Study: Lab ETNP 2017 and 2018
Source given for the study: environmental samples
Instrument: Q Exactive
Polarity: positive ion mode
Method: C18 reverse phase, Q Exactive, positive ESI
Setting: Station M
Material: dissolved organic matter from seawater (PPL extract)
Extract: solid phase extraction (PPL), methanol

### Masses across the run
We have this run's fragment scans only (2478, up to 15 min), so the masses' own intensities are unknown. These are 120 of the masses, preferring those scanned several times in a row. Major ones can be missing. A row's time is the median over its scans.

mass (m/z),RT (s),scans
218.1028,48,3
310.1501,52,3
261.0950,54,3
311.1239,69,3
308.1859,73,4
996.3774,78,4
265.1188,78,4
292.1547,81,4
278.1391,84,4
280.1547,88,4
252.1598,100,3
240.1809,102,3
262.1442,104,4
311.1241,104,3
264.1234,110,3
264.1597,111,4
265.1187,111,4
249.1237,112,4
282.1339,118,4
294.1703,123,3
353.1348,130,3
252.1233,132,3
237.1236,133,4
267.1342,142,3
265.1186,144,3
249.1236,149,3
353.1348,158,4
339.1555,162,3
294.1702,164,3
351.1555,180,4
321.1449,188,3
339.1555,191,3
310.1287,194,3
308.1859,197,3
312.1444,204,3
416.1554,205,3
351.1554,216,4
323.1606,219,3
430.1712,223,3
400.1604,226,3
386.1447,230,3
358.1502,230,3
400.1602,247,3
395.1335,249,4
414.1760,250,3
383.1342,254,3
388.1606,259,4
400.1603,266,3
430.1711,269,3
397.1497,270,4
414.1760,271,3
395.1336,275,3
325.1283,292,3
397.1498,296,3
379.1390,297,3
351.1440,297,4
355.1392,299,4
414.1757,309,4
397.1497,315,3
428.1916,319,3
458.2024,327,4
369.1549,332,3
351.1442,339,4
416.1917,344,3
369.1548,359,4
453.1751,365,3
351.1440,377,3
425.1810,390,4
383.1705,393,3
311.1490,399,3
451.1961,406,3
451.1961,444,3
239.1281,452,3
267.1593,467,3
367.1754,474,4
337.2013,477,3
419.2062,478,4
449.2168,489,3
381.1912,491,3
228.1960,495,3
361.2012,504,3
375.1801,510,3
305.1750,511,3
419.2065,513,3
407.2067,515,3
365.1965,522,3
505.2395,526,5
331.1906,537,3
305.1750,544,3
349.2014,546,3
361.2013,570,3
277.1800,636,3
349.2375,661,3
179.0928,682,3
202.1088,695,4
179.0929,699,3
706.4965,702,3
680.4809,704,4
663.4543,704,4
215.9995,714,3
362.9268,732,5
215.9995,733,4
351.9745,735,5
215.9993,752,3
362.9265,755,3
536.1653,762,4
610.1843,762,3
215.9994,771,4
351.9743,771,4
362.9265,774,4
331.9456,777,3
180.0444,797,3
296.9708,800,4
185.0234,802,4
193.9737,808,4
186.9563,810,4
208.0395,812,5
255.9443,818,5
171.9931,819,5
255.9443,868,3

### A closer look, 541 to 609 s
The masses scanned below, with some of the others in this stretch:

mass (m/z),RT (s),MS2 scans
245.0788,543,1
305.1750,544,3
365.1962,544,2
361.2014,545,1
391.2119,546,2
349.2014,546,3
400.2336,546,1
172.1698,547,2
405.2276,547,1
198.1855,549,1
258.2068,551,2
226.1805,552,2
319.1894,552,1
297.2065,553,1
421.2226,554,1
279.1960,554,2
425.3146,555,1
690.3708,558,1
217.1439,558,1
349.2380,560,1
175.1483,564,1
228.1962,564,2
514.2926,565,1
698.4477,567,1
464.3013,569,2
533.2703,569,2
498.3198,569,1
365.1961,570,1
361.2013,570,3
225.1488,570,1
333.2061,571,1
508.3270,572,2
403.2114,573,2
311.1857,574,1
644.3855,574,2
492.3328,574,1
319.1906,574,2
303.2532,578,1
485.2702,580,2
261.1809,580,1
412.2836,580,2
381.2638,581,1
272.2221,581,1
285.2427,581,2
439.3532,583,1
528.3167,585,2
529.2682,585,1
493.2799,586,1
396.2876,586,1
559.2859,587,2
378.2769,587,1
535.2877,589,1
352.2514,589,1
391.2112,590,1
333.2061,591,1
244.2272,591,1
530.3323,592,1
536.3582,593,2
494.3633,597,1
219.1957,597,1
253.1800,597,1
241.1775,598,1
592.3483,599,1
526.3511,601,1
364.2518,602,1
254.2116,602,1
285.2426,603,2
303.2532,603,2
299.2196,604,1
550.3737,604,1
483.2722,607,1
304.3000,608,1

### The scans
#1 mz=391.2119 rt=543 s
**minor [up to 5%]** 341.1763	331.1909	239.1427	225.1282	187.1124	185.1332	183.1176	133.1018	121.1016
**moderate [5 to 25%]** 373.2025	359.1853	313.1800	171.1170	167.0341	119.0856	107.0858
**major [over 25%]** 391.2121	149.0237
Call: Composition C22H31O6+; not identified further. Confidence 1.00.
Annotated peaks: 107.0858: C8H11+; 119.0856: C9H11+; 121.1016: C9H13+; 133.1018: C10H13+; 149.0237: C8H5O3+; 167.0341: C8H7O4+; 171.1170: C13H15+; 183.1176: C14H15+; 185.1332: C14H17+; 187.1124: C13H15O+; 225.1282: C16H17O+; 239.1427: C17H19O+; 313.1800: C20H25O3+; 331.1909: C20H27O4+; 341.1763: C21H25O4+; 359.1853: C21H27O5+; 373.2025: C22H29O5+; 391.2121: C22H31O6+ (precursor)

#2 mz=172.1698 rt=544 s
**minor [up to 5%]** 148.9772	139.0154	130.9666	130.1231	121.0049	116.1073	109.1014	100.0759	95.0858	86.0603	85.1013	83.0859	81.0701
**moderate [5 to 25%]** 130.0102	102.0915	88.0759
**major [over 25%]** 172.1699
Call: Likely formula C10H21NO ([M+H]+, ion C10H22NO+). Confidence 0.98.
Annotated peaks: 85.1013: C6H13+; 88.0759: C4H10NO+; 95.0858: C7H11+; 102.0915: C5H12NO+; 109.1014: C8H13+; 116.1073: C6H14NO+; 172.1699: C10H22NO+ (precursor)
Structure candidates for C10H21NO [M+H]+, most likely first: Decanamide, CCCCCCCCCC(N)=O, p=20%; something else, p=80%

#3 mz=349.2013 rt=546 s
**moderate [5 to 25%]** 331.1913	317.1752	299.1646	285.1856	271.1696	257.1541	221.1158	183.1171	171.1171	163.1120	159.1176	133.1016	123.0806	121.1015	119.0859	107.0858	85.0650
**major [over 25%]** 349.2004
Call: Composition C20H29O5+; not identified further. Confidence 1.00.
Annotated peaks: 85.0650: C5H9O+; 107.0858: C8H11+; 119.0859: C9H11+; 121.1015: C9H13+; 123.0806: C8H11O+; 133.1016: C10H13+; 159.1176: C12H15+; 163.1120: C11H15O+; 171.1171: C13H15+; 183.1171: C14H15+; 257.1541: C17H21O2+; 271.1696: C18H23O2+; 285.1856: C19H25O2+; 299.1646: C19H23O3+; 317.1752: C19H25O4+; 331.1913: C20H27O4+; 349.2004: C20H29O5+ (precursor)

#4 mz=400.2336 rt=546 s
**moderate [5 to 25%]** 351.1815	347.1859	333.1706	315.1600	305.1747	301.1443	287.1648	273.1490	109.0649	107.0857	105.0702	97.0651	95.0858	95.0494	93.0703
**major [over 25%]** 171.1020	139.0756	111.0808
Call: Likely formula C20H30O7 ([M+NH4]+, ion C20H34NO7+). Confidence 0.98.
Annotated peaks: 93.0703: C7H9+; 95.0494: C6H7O+; 95.0858: C7H11+; 97.0651: C6H9O+; 105.0702: C8H9+; 107.0857: C8H11+; 109.0649: C7H9O+; 111.0808: C7H11O+; 139.0756: C8H11O2+; 171.1020: C9H15O3+; 273.1490: C17H21O3+; 287.1648: C18H23O3+; 301.1443: C18H21O4+; 305.1747: C18H25O4+; 315.1600: C19H23O4+; 333.1706: C19H25O5+; 347.1859: C20H27O5+; 351.1815: C19H27O6+

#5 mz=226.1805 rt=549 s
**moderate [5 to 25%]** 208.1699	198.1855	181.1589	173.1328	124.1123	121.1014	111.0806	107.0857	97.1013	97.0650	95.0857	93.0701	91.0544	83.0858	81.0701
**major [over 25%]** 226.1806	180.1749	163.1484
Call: Level 3: related to the [M+H-H2O]+ ion of Brassylic acid, O=C(O)CCCCCCCCCCCC(=O)O, with +HN -O (-0.9840 Da). (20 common, 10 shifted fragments) That gives C13H24NO2+. Probably O replaced by NH (such as acid to amide); the site is not known. The formula is firmer than the structure.
Annotated peaks: 81.0701: C6H9+; 83.0858: C6H11+; 91.0544: C7H7+; 93.0701: C7H9+; 95.0857: C7H11+; 97.0650: C6H9O+; 97.1013: C7H13+; 107.0857: C8H11+; 111.0806: C7H11O+; 121.1014: C9H13+; 124.1123: C8H14N+; 163.1484: C12H19+; 173.1328: C13H17+; 180.1749: C12H22N+; 181.1589: C12H21O+; 208.1699: C13H22NO+; 226.1806: C13H24NO2+ (precursor)

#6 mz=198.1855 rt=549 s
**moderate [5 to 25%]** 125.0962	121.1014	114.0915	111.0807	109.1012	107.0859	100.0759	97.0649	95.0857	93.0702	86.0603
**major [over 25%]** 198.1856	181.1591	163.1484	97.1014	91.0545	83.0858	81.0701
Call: Composition C12H24NO+; not identified further. Confidence 1.00.
Annotated peaks: 81.0701: C6H9+; 83.0858: C6H11+; 86.0603: C4H8NO+; 91.0545: C7H7+; 93.0702: C7H9+; 95.0857: C7H11+; 97.0649: C6H9O+; 97.1014: C7H13+; 100.0759: C5H10NO+; 107.0859: C8H11+; 109.1012: C8H13+; 111.0807: C7H11O+; 114.0915: C6H12NO+; 121.1014: C9H13+; 125.0962: C8H13O+; 163.1484: C12H19+; 181.1591: C12H21O+; 198.1856: C12H24NO+ (precursor)

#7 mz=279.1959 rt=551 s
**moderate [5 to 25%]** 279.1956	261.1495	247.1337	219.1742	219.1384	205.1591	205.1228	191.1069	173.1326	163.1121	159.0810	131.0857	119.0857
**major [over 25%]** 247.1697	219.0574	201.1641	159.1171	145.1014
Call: Composition C17H27O3+; not identified further. Confidence 1.00.
Annotated peaks: 119.0857: C9H11+; 131.0857: C10H11+; 159.1171: C12H15+; 163.1121: C11H15O+; 173.1326: C13H17+; 191.1069: C12H15O2+; 201.1641: C15H21+; 205.1228: C13H17O2+; 205.1591: C14H21O+; 219.1384: C14H19O2+; 219.1742: C15H23O+; 247.1697: C16H23O2+; 279.1956: C17H27O3+ (precursor)

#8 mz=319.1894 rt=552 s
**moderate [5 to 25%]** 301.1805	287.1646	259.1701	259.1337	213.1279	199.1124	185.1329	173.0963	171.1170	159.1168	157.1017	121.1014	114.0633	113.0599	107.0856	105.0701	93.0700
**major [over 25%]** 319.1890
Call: Composition C19H27O4+; not identified further. Confidence 1.00.
Annotated peaks: 93.0700: C7H9+; 105.0701: C8H9+; 107.0856: C8H11+; 113.0599: C6H9O2+; 121.1014: C9H13+; 157.1017: C12H13+; 159.1168: C12H15+; 171.1170: C13H15+; 173.0963: C12H13O+; 185.1329: C14H17+; 199.1124: C14H15O+; 213.1279: C15H17O+; 259.1337: C16H19O3+; 259.1701: C17H23O2+; 287.1646: C18H23O3+; 301.1805: C19H25O3+; 319.1890: C19H27O4+ (precursor)

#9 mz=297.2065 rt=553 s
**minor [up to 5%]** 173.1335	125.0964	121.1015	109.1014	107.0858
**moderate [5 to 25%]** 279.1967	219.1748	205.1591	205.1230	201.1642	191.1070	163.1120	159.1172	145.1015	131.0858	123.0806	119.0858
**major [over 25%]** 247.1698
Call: Composition C17H29O4+; not identified further. Confidence 1.00.
Annotated peaks: 107.0858: C8H11+; 109.1014: C8H13+; 119.0858: C9H11+; 121.1015: C9H13+; 123.0806: C8H11O+; 131.0858: C10H11+; 159.1172: C12H15+; 163.1120: C11H15O+; 201.1642: C15H21+; 205.1591: C14H21O+; 219.1748: C15H23O+; 247.1698: C16H23O2+; 279.1967: C17H27O3+

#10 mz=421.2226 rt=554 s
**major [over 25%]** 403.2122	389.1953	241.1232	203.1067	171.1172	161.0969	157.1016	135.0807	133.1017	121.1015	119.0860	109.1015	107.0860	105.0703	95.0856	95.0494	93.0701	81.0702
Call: Likely formula C23H32O7 ([M+H]+, ion C23H33O7+). Confidence 0.83.
Annotated peaks: 81.0702: C6H9+; 93.0701: C7H9+; 95.0494: C6H7O+; 95.0856: C7H11+; 105.0703: C8H9+; 107.0860: C8H11+; 109.1015: C8H13+; 119.0860: C9H11+; 121.1015: C9H13+; 133.1017: C10H13+; 135.0807: C9H11O+; 157.1016: C12H13+; 161.0969: C11H13O+; 171.1172: C13H15+; 203.1067: C13H15O2+; 241.1232: C16H17O2+; 389.1953: C22H29O6+; 403.2122: C23H31O6+

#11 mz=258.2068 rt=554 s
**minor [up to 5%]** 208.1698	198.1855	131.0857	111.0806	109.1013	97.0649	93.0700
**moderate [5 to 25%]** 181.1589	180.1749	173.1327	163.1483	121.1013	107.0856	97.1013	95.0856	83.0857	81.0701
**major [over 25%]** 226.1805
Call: Likely formula C14H27NO3 ([M+H]+, ion C14H28NO3+). Confidence 0.99. Likely class: Fatty Acyls.
Annotated peaks: 81.0701: C6H9+; 83.0857: C6H11+; 95.0856: C7H11+; 97.1013: C7H13+; 107.0856: C8H11+; 121.1013: C9H13+; 163.1483: C12H19+; 173.1327: C13H17+; 180.1749: C12H22N+; 181.1589: C12H21O+; 198.1855: C12H24NO+; 208.1698: C13H22NO+; 226.1805: C13H24NO2+
Structure candidates for C14H27NO3 [M+H]+, most likely first: COC(=O)CCCCCCCCCCCC(N)=O (in silico), p=9%; 14-amino-14-oxotetradecanoic acid, NC(=O)CCCCCCCCCCCCC(=O)O (in silico), p=3%; something else, p=88%

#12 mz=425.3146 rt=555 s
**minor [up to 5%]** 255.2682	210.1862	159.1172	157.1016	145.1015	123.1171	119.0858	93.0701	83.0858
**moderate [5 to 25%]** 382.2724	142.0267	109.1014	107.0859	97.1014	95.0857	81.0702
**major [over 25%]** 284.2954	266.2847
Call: Likely formula C20H45N2O5P ([M+H]+, ion C20H46N2O5P+). Confidence 0.91. Likely class: Organic phosphoric acids and derivatives.
Annotated peaks: 81.0702: C6H9+; 83.0858: C6H11+; 95.0857: C7H11+; 97.1014: C7H13+; 107.0859: C8H11+; 109.1014: C8H13+; 142.0267: C2H9NO4P+; 266.2847: C18H36N+; 284.2954: C18H38NO+; 382.2724: C18H41NO5P+
Structure candidates for C20H45N2O5P [M+H]+, most likely first: CCCCCCCCCCCCCCCC(O)C(N)COP(=O)(O)OCCN (in silico), p=19%; something else, p=81%

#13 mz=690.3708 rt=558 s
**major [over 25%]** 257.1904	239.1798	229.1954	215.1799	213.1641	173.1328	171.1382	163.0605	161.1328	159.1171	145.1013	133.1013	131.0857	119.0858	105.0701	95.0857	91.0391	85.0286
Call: Best ion formula, uncertain: C33H56NO14+.
Annotated peaks: 85.0286: C4H5O2+; 91.0391: C3H7O3+; 95.0857: C7H11+; 105.0701: C8H9+; 119.0858: C9H11+; 131.0857: C10H11+; 133.1013: C10H13+; 159.1171: C12H15+; 161.1328: C12H17+; 163.0605: C6H11O5+; 171.1382: C10H19O2+; 173.1328: C13H17+; 213.1641: C16H21+; 215.1799: C16H23+; 229.1954: C17H25+; 239.1798: C18H23+; 257.1904: C18H25O+

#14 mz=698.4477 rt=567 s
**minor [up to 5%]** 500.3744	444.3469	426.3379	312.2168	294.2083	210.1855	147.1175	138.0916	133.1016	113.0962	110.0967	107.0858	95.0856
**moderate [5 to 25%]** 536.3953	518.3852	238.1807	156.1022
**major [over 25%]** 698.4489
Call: Best ion formula, uncertain: C37H64NO11+. Confidence 0.88.
Annotated peaks: 95.0856: C7H11+; 107.0858: C8H11+; 110.0967: C7H12N+; 113.0962: C7H13O+; 133.1016: C10H13+; 138.0916: C8H12NO+; 147.1175: C11H15+; 156.1022: C8H14NO2+; 210.1855: C13H24NO+; 238.1807: C14H24NO2+; 312.2168: C17H30NO4+; 426.3379: C28H44NO2+; 444.3469: C28H46NO3+; 500.3744: C31H50NO4+; 518.3852: C31H52NO5+; 536.3953: C31H54NO6+; 698.4489: C37H64NO11+ (precursor)

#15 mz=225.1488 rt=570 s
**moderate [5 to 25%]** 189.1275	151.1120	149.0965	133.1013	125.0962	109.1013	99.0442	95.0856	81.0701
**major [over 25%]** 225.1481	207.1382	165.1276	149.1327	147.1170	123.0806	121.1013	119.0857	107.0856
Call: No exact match. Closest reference: 5-(6-Methyl-6-hydroxyheptyl)furan-2(5H)-one, CC(C)(O)CCCCCC1C=CC(=O)O1 ([M+H-H2O]+ 195.1380), shifted by +30.0106 (+CH2O). (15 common, 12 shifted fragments) Ion formula C13H21O3+. The formula is firmer than the structure.
Annotated peaks: 81.0701: C6H9+; 95.0856: C7H11+; 99.0442: C5H7O2+; 107.0856: C8H11+; 109.1013: C8H13+; 119.0857: C9H11+; 121.1013: C9H13+; 123.0806: C8H11O+; 125.0962: C8H13O+; 133.1013: C10H13+; 147.1170: C11H15+; 149.0965: C10H13O+; 149.1327: C11H17+; 151.1120: C10H15O+; 165.1276: C11H17O+; 189.1275: C13H17O+; 207.1382: C13H19O2+; 225.1481: C13H21O3+ (precursor)

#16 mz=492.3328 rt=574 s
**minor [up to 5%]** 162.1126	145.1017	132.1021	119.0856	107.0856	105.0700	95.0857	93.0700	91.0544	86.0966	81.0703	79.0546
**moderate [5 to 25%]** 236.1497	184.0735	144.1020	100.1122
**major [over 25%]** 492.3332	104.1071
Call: lyso-DGTS or lyso-DGTA betaine lipid; LDGTS 18:5; C28H45NO6; [M+H]+.
Annotated peaks: 79.0546: C6H7+; 81.0703: C6H9+; 91.0544: C7H7+; 93.0700: C7H9+; 95.0857: C7H11+; 100.1122: C6H14N+; 105.0700: C8H9+; 107.0856: C8H11+; 119.0856: C9H11+; 132.1021: C6H14NO2+; 144.1020: C7H14NO2+; 162.1126: C7H16NO3+; 236.1497: C10H22NO5+; 492.3332: C28H46NO6+ (precursor)

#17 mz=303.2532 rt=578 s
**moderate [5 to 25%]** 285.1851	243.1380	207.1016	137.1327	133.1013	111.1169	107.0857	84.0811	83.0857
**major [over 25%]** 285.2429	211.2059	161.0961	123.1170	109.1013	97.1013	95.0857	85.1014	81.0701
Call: The ion is best explained as C17H35O4+.
Annotated peaks: 81.0701: C6H9+; 83.0857: C6H11+; 85.1014: C6H13+; 95.0857: C7H11+; 97.1013: C7H13+; 107.0857: C8H11+; 109.1013: C8H13+; 111.1169: C8H15+; 123.1170: C9H15+; 133.1013: C10H13+; 137.1327: C10H17+; 211.2059: C14H27O+; 285.2429: C17H33O3+

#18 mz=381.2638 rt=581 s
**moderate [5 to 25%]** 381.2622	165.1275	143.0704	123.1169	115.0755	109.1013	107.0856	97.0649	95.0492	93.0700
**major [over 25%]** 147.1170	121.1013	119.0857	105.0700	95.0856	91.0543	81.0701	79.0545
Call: Likely formula C22H36O5 ([M+H]+, ion C22H37O5+). Confidence 0.78.
Annotated peaks: 79.0545: C6H7+; 81.0701: C6H9+; 91.0543: C7H7+; 93.0700: C7H9+; 95.0492: C6H7O+; 95.0856: C7H11+; 97.0649: C6H9O+; 105.0700: C8H9+; 107.0856: C8H11+; 109.1013: C8H13+; 115.0755: C6H11O2+; 119.0857: C9H11+; 121.1013: C9H13+; 123.1169: C9H15+; 143.0704: C7H11O3+; 147.1170: C11H15+; 165.1275: C11H17O+; 381.2622: C22H37O5+ (precursor)

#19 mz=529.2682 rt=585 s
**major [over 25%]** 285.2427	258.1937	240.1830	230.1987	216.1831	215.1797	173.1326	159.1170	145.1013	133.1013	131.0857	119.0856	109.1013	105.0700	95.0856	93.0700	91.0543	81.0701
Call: Composition C23H45O11S+; not identified further. Another ion of the same compound would help confirm this. Confidence 0.96.
Annotated peaks: 81.0701: C6H9+; 91.0543: C7H7+; 93.0700: C7H9+; 95.0856: C7H11+; 105.0700: C8H9+; 109.1013: C8H13+; 119.0856: C9H11+; 131.0857: C10H11+; 133.1013: C10H13+; 159.1170: C12H15+; 173.1326: C13H17+; 215.1797: C16H23+; 285.2427: C17H33O3+

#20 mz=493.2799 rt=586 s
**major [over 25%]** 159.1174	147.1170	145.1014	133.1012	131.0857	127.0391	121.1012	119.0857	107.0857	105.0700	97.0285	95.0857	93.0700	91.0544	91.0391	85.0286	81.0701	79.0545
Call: Composition C27H41O8+; not identified further. Confidence 0.97.
Annotated peaks: 79.0545: C6H7+; 81.0701: C6H9+; 85.0286: C4H5O2+; 91.0391: C3H7O3+; 91.0544: C7H7+; 93.0700: C7H9+; 95.0857: C7H11+; 97.0285: C5H5O2+; 105.0700: C8H9+; 107.0857: C8H11+; 119.0857: C9H11+; 121.1012: C9H13+; 127.0391: C6H7O3+; 131.0857: C10H11+; 133.1012: C10H13+; 147.1170: C11H15+; 159.1174: C12H15+

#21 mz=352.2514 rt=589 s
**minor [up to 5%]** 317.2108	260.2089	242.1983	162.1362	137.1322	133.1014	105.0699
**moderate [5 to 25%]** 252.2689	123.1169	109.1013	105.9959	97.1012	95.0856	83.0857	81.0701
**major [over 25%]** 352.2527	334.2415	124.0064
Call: Likely formula C17H37NO4S ([M+H]+, ion C17H38NO4S+). Confidence 0.98.
Annotated peaks: 81.0701: C6H9+; 83.0857: C6H11+; 95.0856: C7H11+; 97.1012: C7H13+; 105.9959: C2H4NO2S+; 109.1013: C8H13+; 123.1169: C9H15+; 124.0064: C2H6NO3S+; 252.2689: C17H34N+; 334.2415: C17H36NO3S+; 352.2527: C17H38NO4S+ (precursor)

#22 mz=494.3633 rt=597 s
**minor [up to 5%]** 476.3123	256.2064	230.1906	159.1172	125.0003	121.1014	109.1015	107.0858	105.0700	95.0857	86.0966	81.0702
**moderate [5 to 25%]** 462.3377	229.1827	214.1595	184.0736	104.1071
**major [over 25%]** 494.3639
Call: Precursor loses CH4O to 462.3377. Low-mass fragments fit 159.1172 C12H15+, 109.1015 C8H13+, 107.0858 C8H11+, 104.1071 C5H14NO+, 95.0857 C7H11+, 86.0966 C5H12N+, 81.0702 C6H9+.

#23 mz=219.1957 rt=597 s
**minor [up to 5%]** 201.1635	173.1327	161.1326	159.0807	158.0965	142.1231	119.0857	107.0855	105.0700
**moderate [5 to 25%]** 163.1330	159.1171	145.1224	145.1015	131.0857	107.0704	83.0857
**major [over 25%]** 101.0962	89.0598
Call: [M+H]+ of C12H26O3; a weak lead is 1-[2-(2-butoxyethoxy)ethoxy]butane, CCCCOCCOCCOCCCC or something close to it. Confidence 0.51.
Annotated peaks: 83.0857: C6H11+; 101.0962: C6H13O+; 107.0704: C4H11O3+; 145.1224: C8H17O2+; 163.1330: C8H19O3+

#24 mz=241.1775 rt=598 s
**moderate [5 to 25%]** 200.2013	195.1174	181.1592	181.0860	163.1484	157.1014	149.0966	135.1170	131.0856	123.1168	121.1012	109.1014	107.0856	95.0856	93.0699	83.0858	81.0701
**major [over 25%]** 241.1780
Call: Comes out with scan 23, and the two masses fit one molecule, C12H26O3, as [M+H]+ there and [M+Na]+ here. That would make the ion C12H26NaO3+.
Annotated peaks: 81.0701: C6H9+; 83.0858: C6H11+; 93.0699: C7H9+; 95.0856: C7H11+; 107.0856: C8H11+; 109.1014: C8H13+; 121.1012: C9H13+; 123.1168: C9H15+; 135.1170: C10H15+; 163.1484: C12H19+; 181.1592: C12H21O+; 241.1780: C12H26NaO3+ (precursor)

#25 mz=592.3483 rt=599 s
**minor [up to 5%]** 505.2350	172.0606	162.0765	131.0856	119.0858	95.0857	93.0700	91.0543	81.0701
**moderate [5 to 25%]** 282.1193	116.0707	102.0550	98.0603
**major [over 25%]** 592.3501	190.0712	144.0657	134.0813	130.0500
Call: Level 4: C32H50NO9+.
Annotated peaks: 91.0543: C7H7+; 98.0603: C5H8NO+; 102.0550: C4H8NO2+; 116.0707: C5H10NO2+; 130.0500: C5H8NO3+; 134.0813: C5H12NO3+; 144.0657: C6H10NO3+; 162.0765: C6H12NO4+; 190.0712: C7H12NO5+; 282.1193: C10H20NO8+; 592.3501: C32H50NO9+ (precursor)

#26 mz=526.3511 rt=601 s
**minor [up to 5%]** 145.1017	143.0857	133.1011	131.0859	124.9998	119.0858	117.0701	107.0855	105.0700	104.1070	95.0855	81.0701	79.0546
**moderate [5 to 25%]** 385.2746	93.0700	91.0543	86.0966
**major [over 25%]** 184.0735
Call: Low-mass fragments fit 93.0700 C7H9+, 91.0543 C7H7+, 86.0966 C5H12N+.

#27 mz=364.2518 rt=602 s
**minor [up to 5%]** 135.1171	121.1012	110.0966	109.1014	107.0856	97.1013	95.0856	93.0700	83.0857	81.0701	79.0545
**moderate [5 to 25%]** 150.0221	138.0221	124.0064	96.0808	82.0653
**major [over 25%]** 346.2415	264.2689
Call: Likely formula C18H37NO4S ([M+H]+, ion C18H38NO4S+). Confidence 0.91.
Annotated peaks: 79.0545: C6H7+; 81.0701: C6H9+; 82.0653: C5H8N+; 83.0857: C6H11+; 93.0700: C7H9+; 95.0856: C7H11+; 96.0808: C6H10N+; 124.0064: C2H6NO3S+; 138.0221: C3H8NO3S+; 150.0221: C4H8NO3S+; 264.2689: C18H34N+; 346.2415: C18H36NO3S+
Structure candidates for C18H37NO4S [M+H]+, most likely first: CCCCCCCCCCCCCC=CC(O)C(N)CS(=O)(=O)O (in silico), p=20%; something else, p=80%

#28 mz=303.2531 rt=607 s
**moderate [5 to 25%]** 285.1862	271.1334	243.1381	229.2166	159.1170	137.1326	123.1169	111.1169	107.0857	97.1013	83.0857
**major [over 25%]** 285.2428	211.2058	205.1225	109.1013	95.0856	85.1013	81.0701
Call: [M+H]+ of C17H34O4. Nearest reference: MG 14:0; the fit is partial. Branching and the place of the chain on the backbone are not determined.
Annotated peaks: 81.0701: C6H9+; 83.0857: C6H11+; 85.1013: C6H13+; 95.0856: C7H11+; 97.1013: C7H13+; 109.1013: C8H13+; 111.1169: C8H15+; 123.1169: C9H15+; 137.1326: C10H17+; 211.2058: C14H27O+; 229.2166: C14H29O2+; 285.2428: C17H33O3+

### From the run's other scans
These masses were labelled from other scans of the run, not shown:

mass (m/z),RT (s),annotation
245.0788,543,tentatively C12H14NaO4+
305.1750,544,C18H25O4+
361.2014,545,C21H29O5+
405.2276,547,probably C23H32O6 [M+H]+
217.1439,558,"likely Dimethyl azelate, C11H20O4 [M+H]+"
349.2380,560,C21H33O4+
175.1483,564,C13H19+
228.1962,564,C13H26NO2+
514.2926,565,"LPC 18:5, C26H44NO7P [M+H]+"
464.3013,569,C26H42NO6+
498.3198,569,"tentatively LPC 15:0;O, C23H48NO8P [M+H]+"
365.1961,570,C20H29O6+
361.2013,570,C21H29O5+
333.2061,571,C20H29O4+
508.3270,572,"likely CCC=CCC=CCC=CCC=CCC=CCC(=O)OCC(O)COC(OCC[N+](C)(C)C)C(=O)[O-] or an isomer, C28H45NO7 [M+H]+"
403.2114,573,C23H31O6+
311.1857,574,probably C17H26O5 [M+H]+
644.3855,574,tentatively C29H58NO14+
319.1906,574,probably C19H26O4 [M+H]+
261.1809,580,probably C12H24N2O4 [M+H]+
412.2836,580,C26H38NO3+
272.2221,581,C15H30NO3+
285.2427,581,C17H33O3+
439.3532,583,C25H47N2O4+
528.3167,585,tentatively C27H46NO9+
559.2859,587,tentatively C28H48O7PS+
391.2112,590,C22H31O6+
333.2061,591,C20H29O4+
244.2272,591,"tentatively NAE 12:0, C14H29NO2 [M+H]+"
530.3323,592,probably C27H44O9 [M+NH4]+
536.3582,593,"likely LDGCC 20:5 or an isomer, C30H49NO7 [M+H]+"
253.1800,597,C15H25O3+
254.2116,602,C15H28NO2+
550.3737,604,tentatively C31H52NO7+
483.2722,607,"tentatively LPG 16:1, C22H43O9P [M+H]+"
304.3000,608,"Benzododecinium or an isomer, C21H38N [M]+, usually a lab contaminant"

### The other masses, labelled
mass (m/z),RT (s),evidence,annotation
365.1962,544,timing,probably [M+H-H2O]+ of the molecule that gives 400.2336 (C20H30O7)
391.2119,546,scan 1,C22H31O6+
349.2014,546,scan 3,C20H29O5+
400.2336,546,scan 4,probably C20H30O7 [M+NH4]+
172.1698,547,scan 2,probably C10H21NO [M+H]+
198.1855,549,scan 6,C12H24NO+
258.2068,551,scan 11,probably C14H27NO3 [M+H]+
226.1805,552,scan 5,C13H24NO2+
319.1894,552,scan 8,C19H27O4+
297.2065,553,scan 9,C17H29O4+
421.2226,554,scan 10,probably C23H32O7 [M+H]+
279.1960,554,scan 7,C17H27O3+
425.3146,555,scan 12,probably C20H45N2O5P [M+H]+
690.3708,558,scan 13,tentatively C33H56NO14+
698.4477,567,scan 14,tentatively C37H64NO11+
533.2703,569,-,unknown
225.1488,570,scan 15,C13H21O3+
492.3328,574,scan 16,"LDGTS 18:5, C28H45NO6 [M+H]+"
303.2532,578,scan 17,C17H35O4+
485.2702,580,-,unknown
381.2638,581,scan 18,probably C22H36O5 [M+H]+
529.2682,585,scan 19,probably C23H45O11S+
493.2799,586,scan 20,C27H41O8+
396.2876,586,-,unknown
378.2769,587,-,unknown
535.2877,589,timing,probably [M+Na]+ of the molecule that gives 530.3323 (C27H44O9)
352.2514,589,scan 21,probably C17H37NO4S [M+H]+
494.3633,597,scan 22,unknown
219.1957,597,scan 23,"tentatively 1-[2-(2-butoxyethoxy)ethoxy]butane or an isomer, C12H26O3 [M+H]+, usually a lab contaminant"
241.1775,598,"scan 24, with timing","probably [M+Na]+ of the molecule that gives 219.1957 (tentatively 1-[2-(2-butoxyethoxy)ethoxy]butane or an isomer), usually a lab contaminant"
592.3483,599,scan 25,C32H50NO9+
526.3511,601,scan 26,unknown
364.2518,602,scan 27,probably C18H37NO4S [M+H]+
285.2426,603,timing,probably [M+H-H2O]+ of the molecule that gives 303.2532 (tentatively MG 14:0 or an isomer)
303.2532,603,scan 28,"tentatively MG 14:0 or an isomer, C17H34O4 [M+H]+"
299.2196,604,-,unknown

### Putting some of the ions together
- At 546 s, 2 masses probably come from one molecule, C20H30O7: 400.2336 [M+NH4]+ and 365.1962 [M+H-H2O]+.
- At 592 s, 2 masses probably come from one molecule, C27H44O9: 530.3323 [M+NH4]+ and 535.2877 [M+Na]+.
- At 597 s, 2 masses probably come from one molecule, tentatively 1-[2-(2-butoxyethoxy)ethoxy]butane or an isomer (C12H26O3), usually a lab contaminant: 219.1957 [M+H]+ and 241.1775 [M+Na]+.
- At 603 s, 2 masses probably come from one molecule, tentatively MG 14:0 or an isomer (C17H34O4): 303.2532 [M+H]+ and 285.2426 [M+H-H2O]+.